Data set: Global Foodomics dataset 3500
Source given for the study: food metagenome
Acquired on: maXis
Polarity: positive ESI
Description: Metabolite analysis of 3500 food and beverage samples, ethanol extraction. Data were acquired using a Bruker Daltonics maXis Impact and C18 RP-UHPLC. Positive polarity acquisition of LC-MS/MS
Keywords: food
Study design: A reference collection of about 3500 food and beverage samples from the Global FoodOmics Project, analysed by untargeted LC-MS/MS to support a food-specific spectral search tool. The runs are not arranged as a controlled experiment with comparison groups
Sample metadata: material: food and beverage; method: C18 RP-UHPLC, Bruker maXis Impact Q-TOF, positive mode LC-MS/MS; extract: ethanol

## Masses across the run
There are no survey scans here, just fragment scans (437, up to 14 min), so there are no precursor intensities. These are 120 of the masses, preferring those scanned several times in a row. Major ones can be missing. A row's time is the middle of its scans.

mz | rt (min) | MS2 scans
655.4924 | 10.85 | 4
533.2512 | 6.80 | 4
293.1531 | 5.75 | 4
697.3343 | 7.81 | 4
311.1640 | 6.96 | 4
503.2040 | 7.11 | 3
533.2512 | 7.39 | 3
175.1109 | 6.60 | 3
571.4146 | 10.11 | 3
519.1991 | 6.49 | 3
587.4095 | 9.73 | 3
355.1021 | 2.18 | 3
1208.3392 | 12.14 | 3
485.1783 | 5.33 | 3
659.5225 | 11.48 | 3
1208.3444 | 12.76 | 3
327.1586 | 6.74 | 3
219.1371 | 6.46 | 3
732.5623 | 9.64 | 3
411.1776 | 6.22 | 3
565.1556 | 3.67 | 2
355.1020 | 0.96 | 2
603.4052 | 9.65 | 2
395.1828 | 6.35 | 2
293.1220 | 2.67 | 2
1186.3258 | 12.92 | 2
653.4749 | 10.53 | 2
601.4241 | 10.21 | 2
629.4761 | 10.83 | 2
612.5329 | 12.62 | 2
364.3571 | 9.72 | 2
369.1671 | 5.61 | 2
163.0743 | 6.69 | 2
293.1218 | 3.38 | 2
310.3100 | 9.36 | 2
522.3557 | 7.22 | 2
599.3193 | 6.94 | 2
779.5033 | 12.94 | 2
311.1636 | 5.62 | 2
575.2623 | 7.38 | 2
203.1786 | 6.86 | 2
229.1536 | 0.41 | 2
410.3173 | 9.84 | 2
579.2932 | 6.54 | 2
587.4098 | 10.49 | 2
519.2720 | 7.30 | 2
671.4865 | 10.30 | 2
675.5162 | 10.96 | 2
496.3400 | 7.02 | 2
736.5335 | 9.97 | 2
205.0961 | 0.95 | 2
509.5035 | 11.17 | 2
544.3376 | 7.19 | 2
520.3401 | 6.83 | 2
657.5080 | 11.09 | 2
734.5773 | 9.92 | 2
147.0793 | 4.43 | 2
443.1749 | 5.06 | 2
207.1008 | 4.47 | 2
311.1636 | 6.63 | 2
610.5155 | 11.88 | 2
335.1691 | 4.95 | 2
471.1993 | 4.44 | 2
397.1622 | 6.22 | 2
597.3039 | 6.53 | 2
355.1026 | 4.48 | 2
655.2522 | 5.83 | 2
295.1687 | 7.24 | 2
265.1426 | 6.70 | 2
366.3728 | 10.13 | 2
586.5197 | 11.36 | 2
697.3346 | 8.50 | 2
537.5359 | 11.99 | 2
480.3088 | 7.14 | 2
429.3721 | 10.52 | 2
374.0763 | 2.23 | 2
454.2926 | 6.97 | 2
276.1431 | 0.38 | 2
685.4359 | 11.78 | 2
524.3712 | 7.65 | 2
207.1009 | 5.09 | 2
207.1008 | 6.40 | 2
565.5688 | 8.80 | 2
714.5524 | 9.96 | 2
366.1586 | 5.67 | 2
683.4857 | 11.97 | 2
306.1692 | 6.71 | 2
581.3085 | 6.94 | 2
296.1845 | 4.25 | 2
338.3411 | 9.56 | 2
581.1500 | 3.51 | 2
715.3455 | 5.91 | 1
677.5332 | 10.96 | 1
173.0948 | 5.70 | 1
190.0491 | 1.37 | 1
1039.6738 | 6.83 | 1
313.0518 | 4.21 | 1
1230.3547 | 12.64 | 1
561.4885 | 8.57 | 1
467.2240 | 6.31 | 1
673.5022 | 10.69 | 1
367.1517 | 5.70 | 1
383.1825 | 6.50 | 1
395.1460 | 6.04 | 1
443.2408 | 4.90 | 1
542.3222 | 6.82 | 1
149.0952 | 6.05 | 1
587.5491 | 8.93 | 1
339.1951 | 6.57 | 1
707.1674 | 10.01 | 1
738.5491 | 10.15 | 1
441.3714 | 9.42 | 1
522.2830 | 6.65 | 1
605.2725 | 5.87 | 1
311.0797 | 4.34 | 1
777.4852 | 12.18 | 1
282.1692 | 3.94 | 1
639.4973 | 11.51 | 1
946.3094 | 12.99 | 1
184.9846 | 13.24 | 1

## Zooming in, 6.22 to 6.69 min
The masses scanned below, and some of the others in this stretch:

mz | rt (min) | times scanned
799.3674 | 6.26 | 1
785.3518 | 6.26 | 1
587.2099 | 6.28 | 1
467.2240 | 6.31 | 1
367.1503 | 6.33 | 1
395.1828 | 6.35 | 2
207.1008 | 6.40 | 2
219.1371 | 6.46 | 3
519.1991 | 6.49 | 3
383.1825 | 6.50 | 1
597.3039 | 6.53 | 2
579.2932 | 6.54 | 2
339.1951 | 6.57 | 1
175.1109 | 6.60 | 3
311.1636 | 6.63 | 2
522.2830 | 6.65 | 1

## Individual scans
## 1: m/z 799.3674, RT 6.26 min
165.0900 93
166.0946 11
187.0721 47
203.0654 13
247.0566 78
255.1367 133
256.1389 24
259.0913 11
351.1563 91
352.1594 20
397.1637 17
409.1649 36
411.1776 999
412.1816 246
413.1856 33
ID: Ion formula probably C44H56NaO12+.
Peak formulas, by exact mass: 165.0900 C10H13O2+ | 255.1367 C17H19O2+

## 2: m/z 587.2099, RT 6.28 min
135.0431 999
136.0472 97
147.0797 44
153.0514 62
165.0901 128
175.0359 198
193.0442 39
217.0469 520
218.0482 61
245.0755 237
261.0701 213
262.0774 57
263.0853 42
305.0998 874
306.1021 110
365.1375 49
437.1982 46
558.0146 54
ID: Formula candidates: C28H36NaO12+ 0.19.

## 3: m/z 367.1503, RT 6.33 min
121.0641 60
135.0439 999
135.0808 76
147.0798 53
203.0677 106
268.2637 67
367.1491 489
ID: Tentatively Galdosol, CC(C)c1cc2c(c(O)c1O)C13CCCC(C)(C)C1C(OC3=O)C2=O (C20H24O5, [M+Na]+). Class: Prenol lipids. This ion alone may not settle the call.
Peak formulas, by exact mass: 121.0641 C8H9O+ | 135.0439 C8H7O2+ | 135.0808 C9H11O+ | 147.0798 C10H11O+ | 367.1491 C20H24NaO5+ (precursor)

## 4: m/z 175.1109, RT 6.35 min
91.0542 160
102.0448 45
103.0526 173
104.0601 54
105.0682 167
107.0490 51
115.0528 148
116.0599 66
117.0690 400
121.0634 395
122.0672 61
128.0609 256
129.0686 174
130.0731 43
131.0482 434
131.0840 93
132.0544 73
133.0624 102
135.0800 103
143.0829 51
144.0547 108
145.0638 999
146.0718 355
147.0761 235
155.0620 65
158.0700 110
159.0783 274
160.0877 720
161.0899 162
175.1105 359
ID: The ion is C12H15O+.
Peak formulas, by exact mass: 91.0542 C7H7+ | 103.0526 C8H7+ | 105.0682 C8H9+ | 107.0490 C7H7O+ | 115.0528 C9H7+ | 117.0690 C9H9+ | 121.0634 C8H9O+ | 129.0686 C10H9+ | 131.0482 C9H7O+ | 131.0840 C10H11+ | 133.0624 C9H9O+ | 135.0800 C9H11O+ | 143.0829 C11H11+ | 145.0638 C10H9O+ | 159.0783 C11H11O+ | 175.1105 C12H15O+ (precursor)

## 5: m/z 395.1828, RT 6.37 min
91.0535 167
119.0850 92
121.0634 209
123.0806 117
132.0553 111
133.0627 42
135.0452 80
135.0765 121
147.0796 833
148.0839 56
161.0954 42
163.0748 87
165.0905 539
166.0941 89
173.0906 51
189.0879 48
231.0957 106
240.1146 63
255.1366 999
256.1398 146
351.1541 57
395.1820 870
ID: Small ions: 119.0850 C9H11+. Formula candidates: C22H28NaO5+ 0.12.

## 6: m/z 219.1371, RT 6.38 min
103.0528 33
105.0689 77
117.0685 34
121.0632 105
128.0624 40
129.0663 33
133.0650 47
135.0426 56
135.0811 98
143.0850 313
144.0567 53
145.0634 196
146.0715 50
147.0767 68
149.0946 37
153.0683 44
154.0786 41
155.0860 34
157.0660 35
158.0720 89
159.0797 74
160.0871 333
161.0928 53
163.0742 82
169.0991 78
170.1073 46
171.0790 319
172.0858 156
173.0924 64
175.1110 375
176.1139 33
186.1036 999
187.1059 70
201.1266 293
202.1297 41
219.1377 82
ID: The ion is C14H19O2+.
Peak formulas, by exact mass: 105.0689 C8H9+ | 121.0632 C8H9O+ | 133.0650 C9H9O+ | 135.0426 C8H7O2+ | 135.0811 C9H11O+ | 143.0850 C11H11+ | 145.0634 C10H9O+ | 153.0683 C12H9+ | 159.0797 C11H11O+ | 163.0742 C10H11O2+ | 169.0991 C13H13+ | 171.0790 C12H11O+ | 175.1110 C12H15O+ | 201.1266 C14H17O+ | 219.1377 C14H19O2+ (precursor)

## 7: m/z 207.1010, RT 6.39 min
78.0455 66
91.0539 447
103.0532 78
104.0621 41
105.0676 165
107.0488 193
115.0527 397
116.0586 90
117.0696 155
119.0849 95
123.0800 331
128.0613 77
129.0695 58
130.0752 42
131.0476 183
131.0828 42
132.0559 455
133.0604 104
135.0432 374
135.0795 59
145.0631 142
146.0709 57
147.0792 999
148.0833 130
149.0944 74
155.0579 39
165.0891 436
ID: The ion is C12H15O3+.
Peak formulas, by exact mass: 91.0539 C7H7+ | 103.0532 C8H7+ | 105.0676 C8H9+ | 107.0488 C7H7O+ | 115.0527 C9H7+ | 117.0696 C9H9+ | 119.0849 C9H11+ | 123.0800 C8H11O+ | 129.0695 C10H9+ | 131.0476 C9H7O+ | 131.0828 C10H11+ | 135.0432 C8H7O2+ | 135.0795 C9H11O+ | 145.0631 C10H9O+ | 147.0792 C10H11O+ | 149.0944 C10H13O+ | 165.0891 C10H13O2+

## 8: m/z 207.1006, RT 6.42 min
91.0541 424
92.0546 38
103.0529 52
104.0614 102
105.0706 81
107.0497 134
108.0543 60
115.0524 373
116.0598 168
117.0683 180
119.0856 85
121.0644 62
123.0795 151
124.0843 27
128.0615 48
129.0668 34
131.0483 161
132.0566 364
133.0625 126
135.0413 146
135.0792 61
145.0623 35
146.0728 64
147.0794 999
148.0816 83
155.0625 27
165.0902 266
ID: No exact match. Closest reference: erythro anethole glycol, COc1ccc(C(O)C(C)O)cc1 ([M+H-H2O]+ 165.0910), shifted by +42.0106 (+C2H2O). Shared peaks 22, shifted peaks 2. Ion formula C12H15O3+. Reads as an acetyl group added. Treat the relationship as a lead only.
Peak formulas, by exact mass: 91.0541 C7H7+ | 103.0529 C8H7+ | 105.0706 C8H9+ | 107.0497 C7H7O+ | 115.0524 C9H7+ | 117.0683 C9H9+ | 119.0856 C9H11+ | 121.0644 C8H9O+ | 123.0795 C8H11O+ | 131.0483 C9H7O+ | 135.0413 C8H7O2+ | 135.0792 C9H11O+ | 145.0623 C10H9O+ | 147.0794 C10H11O+ | 165.0902 C10H13O2+

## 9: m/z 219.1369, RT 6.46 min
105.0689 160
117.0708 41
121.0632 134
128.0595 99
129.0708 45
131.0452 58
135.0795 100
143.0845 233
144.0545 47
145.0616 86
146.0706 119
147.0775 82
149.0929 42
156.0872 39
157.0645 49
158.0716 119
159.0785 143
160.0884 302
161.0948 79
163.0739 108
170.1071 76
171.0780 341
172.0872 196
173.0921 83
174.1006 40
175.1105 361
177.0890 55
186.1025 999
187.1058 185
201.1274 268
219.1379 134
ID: The ion is C14H19O2+.
Peak formulas, by exact mass: 105.0689 C8H9+ | 117.0708 C9H9+ | 121.0632 C8H9O+ | 135.0795 C9H11O+ | 143.0845 C11H11+ | 157.0645 C11H9O+ | 159.0785 C11H11O+ | 161.0948 C11H13O+ | 163.0739 C10H11O2+ | 171.0780 C12H11O+ | 175.1105 C12H15O+ | 177.0890 C11H13O2+ | 201.1274 C14H17O+ | 219.1379 C14H19O2+ (precursor)

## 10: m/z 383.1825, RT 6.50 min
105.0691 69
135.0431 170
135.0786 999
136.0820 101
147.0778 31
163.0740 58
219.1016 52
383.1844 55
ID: C21H28NaO5+; most likely C21H28O5 as [M+Na]+. No structure assigned. Class: Coumarins and derivatives. A better scan would help confirm this.
Peak formulas, by exact mass: 105.0691 C8H9+ | 135.0431 C8H7O2+ | 163.0740 C10H11O2+ | 219.1016 C13H15O3+ | 383.1844 C21H28NaO5+ (precursor)
Chance of each structure for C21H28O5 [M+Na]+: 7'-O-Ethylmarmi, CCOC(C)(C)C(O)CCC(C)=CCOc1ccc2ccc(=O)oc2c1, p=0.36 | CCOC(CCC(C)=CCOc1ccc2ccc(=O)oc2c1)C(C)(C)O (in silico), p=0.03 | none of these, p=0.61

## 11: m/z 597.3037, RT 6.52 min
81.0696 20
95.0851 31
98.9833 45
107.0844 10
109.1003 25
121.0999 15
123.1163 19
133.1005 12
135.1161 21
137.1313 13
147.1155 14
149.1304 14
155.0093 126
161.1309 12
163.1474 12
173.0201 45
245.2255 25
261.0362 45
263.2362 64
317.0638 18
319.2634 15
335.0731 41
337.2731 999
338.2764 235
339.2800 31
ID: Tentatively the lipid LPI 18:2 (C27H49O12P, [M+H]+).
Peak formulas, by exact mass: 98.9833 H4O4P+ | 155.0093 C3H8O5P+ | 173.0201 C3H10O6P+ | 263.2362 C18H31O+ | 335.0731 C9H20O11P+ | 337.2731 C21H37O3+

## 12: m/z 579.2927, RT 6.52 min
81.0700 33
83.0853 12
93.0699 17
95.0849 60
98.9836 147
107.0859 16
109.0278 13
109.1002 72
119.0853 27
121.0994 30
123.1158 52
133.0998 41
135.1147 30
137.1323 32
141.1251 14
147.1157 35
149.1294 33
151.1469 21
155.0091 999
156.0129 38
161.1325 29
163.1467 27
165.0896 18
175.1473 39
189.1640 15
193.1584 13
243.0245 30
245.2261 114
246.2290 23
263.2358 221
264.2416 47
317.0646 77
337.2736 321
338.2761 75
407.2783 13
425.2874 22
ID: Comes out with scan 11, and together they fit one molecule, C27H49O12P, as [M+H]+ there and [M+H-H2O]+ here. Tentatively the lipid LPI 18:2 (C27H49O12P, [M+H-H2O]+).
Peak formulas, by exact mass: 95.0849 C7H11+ | 98.9836 H4O4P+ | 109.1002 C8H13+ | 123.1158 C9H15+ | 133.0998 C10H13+ | 155.0091 C3H8O5P+ | 245.2261 C18H29+ | 263.2358 C18H31O+ | 317.0646 C16H13O7+ | 337.2736 C21H37O3+

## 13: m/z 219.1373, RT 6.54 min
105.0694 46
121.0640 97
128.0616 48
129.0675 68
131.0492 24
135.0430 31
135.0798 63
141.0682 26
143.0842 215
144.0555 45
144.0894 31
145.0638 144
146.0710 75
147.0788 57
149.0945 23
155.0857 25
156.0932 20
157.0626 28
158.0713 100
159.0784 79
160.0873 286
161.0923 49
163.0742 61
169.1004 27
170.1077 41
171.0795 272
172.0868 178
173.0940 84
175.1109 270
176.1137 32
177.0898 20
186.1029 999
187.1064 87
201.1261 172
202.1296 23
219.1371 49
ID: The ion is C14H19O2+.
Peak formulas, by exact mass: 105.0694 C8H9+ | 121.0640 C8H9O+ | 129.0675 C10H9+ | 135.0798 C9H11O+ | 143.0842 C11H11+ | 145.0638 C10H9O+ | 147.0788 C10H11O+ | 159.0784 C11H11O+ | 163.0742 C10H11O2+ | 171.0795 C12H11O+ | 173.0940 C12H13O+ | 175.1109 C12H15O+ | 201.1261 C14H17O+ | 219.1371 C14H19O2+ (precursor)

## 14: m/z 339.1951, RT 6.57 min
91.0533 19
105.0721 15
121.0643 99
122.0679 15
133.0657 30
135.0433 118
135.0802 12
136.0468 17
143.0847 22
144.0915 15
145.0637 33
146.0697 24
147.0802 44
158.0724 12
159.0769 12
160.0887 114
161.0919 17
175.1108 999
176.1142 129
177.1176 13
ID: Ion formula probably C22H27O3+.
Peak formulas, by exact mass: 121.0643 C8H9O+ | 135.0433 C8H7O2+ | 147.0802 C10H11O+ | 175.1108 C12H15O+

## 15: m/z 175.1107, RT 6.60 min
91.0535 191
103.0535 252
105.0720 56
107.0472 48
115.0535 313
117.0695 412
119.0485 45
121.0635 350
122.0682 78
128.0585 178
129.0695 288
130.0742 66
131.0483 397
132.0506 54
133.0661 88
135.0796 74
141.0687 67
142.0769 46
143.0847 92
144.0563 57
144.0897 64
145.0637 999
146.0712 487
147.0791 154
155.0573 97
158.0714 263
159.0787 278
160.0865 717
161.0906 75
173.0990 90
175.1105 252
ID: The ion is C12H15O+.
Peak formulas, by exact mass: 91.0535 C7H7+ | 103.0535 C8H7+ | 107.0472 C7H7O+ | 115.0535 C9H7+ | 117.0695 C9H9+ | 119.0485 C8H7O+ | 121.0635 C8H9O+ | 129.0695 C10H9+ | 131.0483 C9H7O+ | 135.0796 C9H11O+ | 141.0687 C11H9+ | 143.0847 C11H11+ | 145.0637 C10H9O+ | 147.0791 C10H11O+ | 159.0787 C11H11O+ | 175.1105 C12H15O+ (precursor)

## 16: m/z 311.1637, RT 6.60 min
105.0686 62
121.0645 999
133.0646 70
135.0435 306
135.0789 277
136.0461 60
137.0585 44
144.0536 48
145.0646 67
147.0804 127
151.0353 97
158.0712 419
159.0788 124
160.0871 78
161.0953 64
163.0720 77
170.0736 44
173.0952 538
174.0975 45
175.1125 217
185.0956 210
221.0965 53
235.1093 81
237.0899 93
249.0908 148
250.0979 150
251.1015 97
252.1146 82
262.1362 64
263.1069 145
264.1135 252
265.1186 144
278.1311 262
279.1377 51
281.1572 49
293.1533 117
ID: The ion is C20H23O3+.
Peak formulas, by exact mass: 105.0686 C8H9+ | 121.0645 C8H9O+ | 133.0646 C9H9O+ | 135.0435 C8H7O2+ | 135.0789 C9H11O+ | 137.0585 C8H9O2+ | 145.0646 C10H9O+ | 147.0804 C10H11O+ | 159.0788 C11H11O+ | 161.0953 C11H13O+ | 173.0952 C12H13O+ | 185.0956 C13H13O+ | 221.0965 C16H13O+ | 235.1093 C17H15O+ | 237.0899 C16H13O2+ | 249.0908 C17H13O2+ | 263.1069 C18H15O2+ | 265.1186 C18H17O2+ | 279.1377 C19H19O2+ | 293.1533 C20H21O2+

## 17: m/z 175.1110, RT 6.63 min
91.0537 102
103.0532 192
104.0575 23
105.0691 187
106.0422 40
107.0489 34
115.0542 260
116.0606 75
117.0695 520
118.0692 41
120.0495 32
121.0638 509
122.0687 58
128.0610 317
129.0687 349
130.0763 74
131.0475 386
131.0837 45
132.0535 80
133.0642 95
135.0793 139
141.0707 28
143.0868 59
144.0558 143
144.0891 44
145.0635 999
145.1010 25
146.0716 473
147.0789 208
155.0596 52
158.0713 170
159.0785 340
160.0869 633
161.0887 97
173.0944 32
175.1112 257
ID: The ion is C12H15O+.
Peak formulas, by exact mass: 91.0537 C7H7+ | 103.0532 C8H7+ | 105.0691 C8H9+ | 115.0542 C9H7+ | 117.0695 C9H9+ | 121.0638 C8H9O+ | 129.0687 C10H9+ | 131.0475 C9H7O+ | 131.0837 C10H11+ | 133.0642 C9H9O+ | 135.0793 C9H11O+ | 145.0635 C10H9O+ | 147.0789 C10H11O+ | 159.0785 C11H11O+ | 175.1112 C12H15O+ (precursor)

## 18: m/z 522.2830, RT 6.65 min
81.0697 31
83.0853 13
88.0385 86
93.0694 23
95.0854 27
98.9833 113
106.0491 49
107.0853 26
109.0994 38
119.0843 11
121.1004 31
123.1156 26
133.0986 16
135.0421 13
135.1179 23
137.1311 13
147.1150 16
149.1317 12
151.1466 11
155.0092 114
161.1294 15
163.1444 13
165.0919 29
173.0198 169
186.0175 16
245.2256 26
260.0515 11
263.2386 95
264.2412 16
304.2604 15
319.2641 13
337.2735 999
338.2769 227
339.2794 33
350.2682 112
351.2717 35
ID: Likely the lipid LPS 18:2 (C24H44NO9P, [M+H]+).
Peak formulas, by exact mass: 88.0385 C3H6NO2+ | 98.9833 H4O4P+ | 106.0491 C3H8NO3+ | 155.0092 C3H8O5P+ | 173.0198 C3H10O6P+ | 337.2735 C21H37O3+ | 350.2682 C21H36NO3+

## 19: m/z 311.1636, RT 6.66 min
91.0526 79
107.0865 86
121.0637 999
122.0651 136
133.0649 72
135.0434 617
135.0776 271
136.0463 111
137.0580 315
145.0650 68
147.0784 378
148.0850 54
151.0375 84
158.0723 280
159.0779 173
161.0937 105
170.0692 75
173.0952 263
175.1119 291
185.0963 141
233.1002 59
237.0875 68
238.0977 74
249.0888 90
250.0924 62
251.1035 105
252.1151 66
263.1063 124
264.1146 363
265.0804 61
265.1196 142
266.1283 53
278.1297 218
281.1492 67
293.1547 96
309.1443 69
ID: Ion formula probably C20H23O3+.
Peak formulas, by exact mass: 91.0526 C7H7+ | 107.0865 C8H11+ | 121.0637 C8H9O+ | 133.0649 C9H9O+ | 135.0434 C8H7O2+ | 137.0580 C8H9O2+ | 145.0650 C10H9O+ | 147.0784 C10H11O+ | 151.0375 C8H7O3+ | 159.0779 C11H11O+ | 161.0937 C11H13O+ | 173.0952 C12H13O+ | 175.1119 C12H15O+ | 185.0963 C13H13O+ | 237.0875 C16H13O2+ | 249.0888 C17H13O2+ | 251.1035 C17H15O2+ | 263.1063 C18H15O2+ | 281.1492 C19H21O2+ | 293.1547 C20H21O2+

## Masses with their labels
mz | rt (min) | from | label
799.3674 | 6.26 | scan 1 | tentatively C44H56NaO12+
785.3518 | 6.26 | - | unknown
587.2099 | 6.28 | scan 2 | unknown
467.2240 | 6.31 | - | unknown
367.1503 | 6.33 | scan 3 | tentatively Galdosol, C20H24O5 [M+Na]+
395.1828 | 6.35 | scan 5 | unknown
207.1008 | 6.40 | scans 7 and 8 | C12H15O3+
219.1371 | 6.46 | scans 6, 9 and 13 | C14H19O2+
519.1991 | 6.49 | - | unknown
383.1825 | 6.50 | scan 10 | probably C21H28O5 [M+Na]+
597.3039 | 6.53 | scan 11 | tentatively LPI 18:2, C27H49O12P [M+H]+
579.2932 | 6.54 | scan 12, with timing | probably [M+H-H2O]+ of the molecule that gives 597.3039 (tentatively LPI 18:2)
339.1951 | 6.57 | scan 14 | tentatively C22H27O3+
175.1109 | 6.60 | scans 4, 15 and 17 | C12H15O+
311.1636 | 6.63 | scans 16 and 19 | C20H23O3+
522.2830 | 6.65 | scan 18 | likely LPS 18:2, C24H44NO9P [M+H]+

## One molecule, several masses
- At 6.53 min, 2 masses probably come from one molecule, tentatively LPI 18:2 (C27H49O12P): 597.3039 [M+H]+ and 579.2932 [M+H-H2O]+.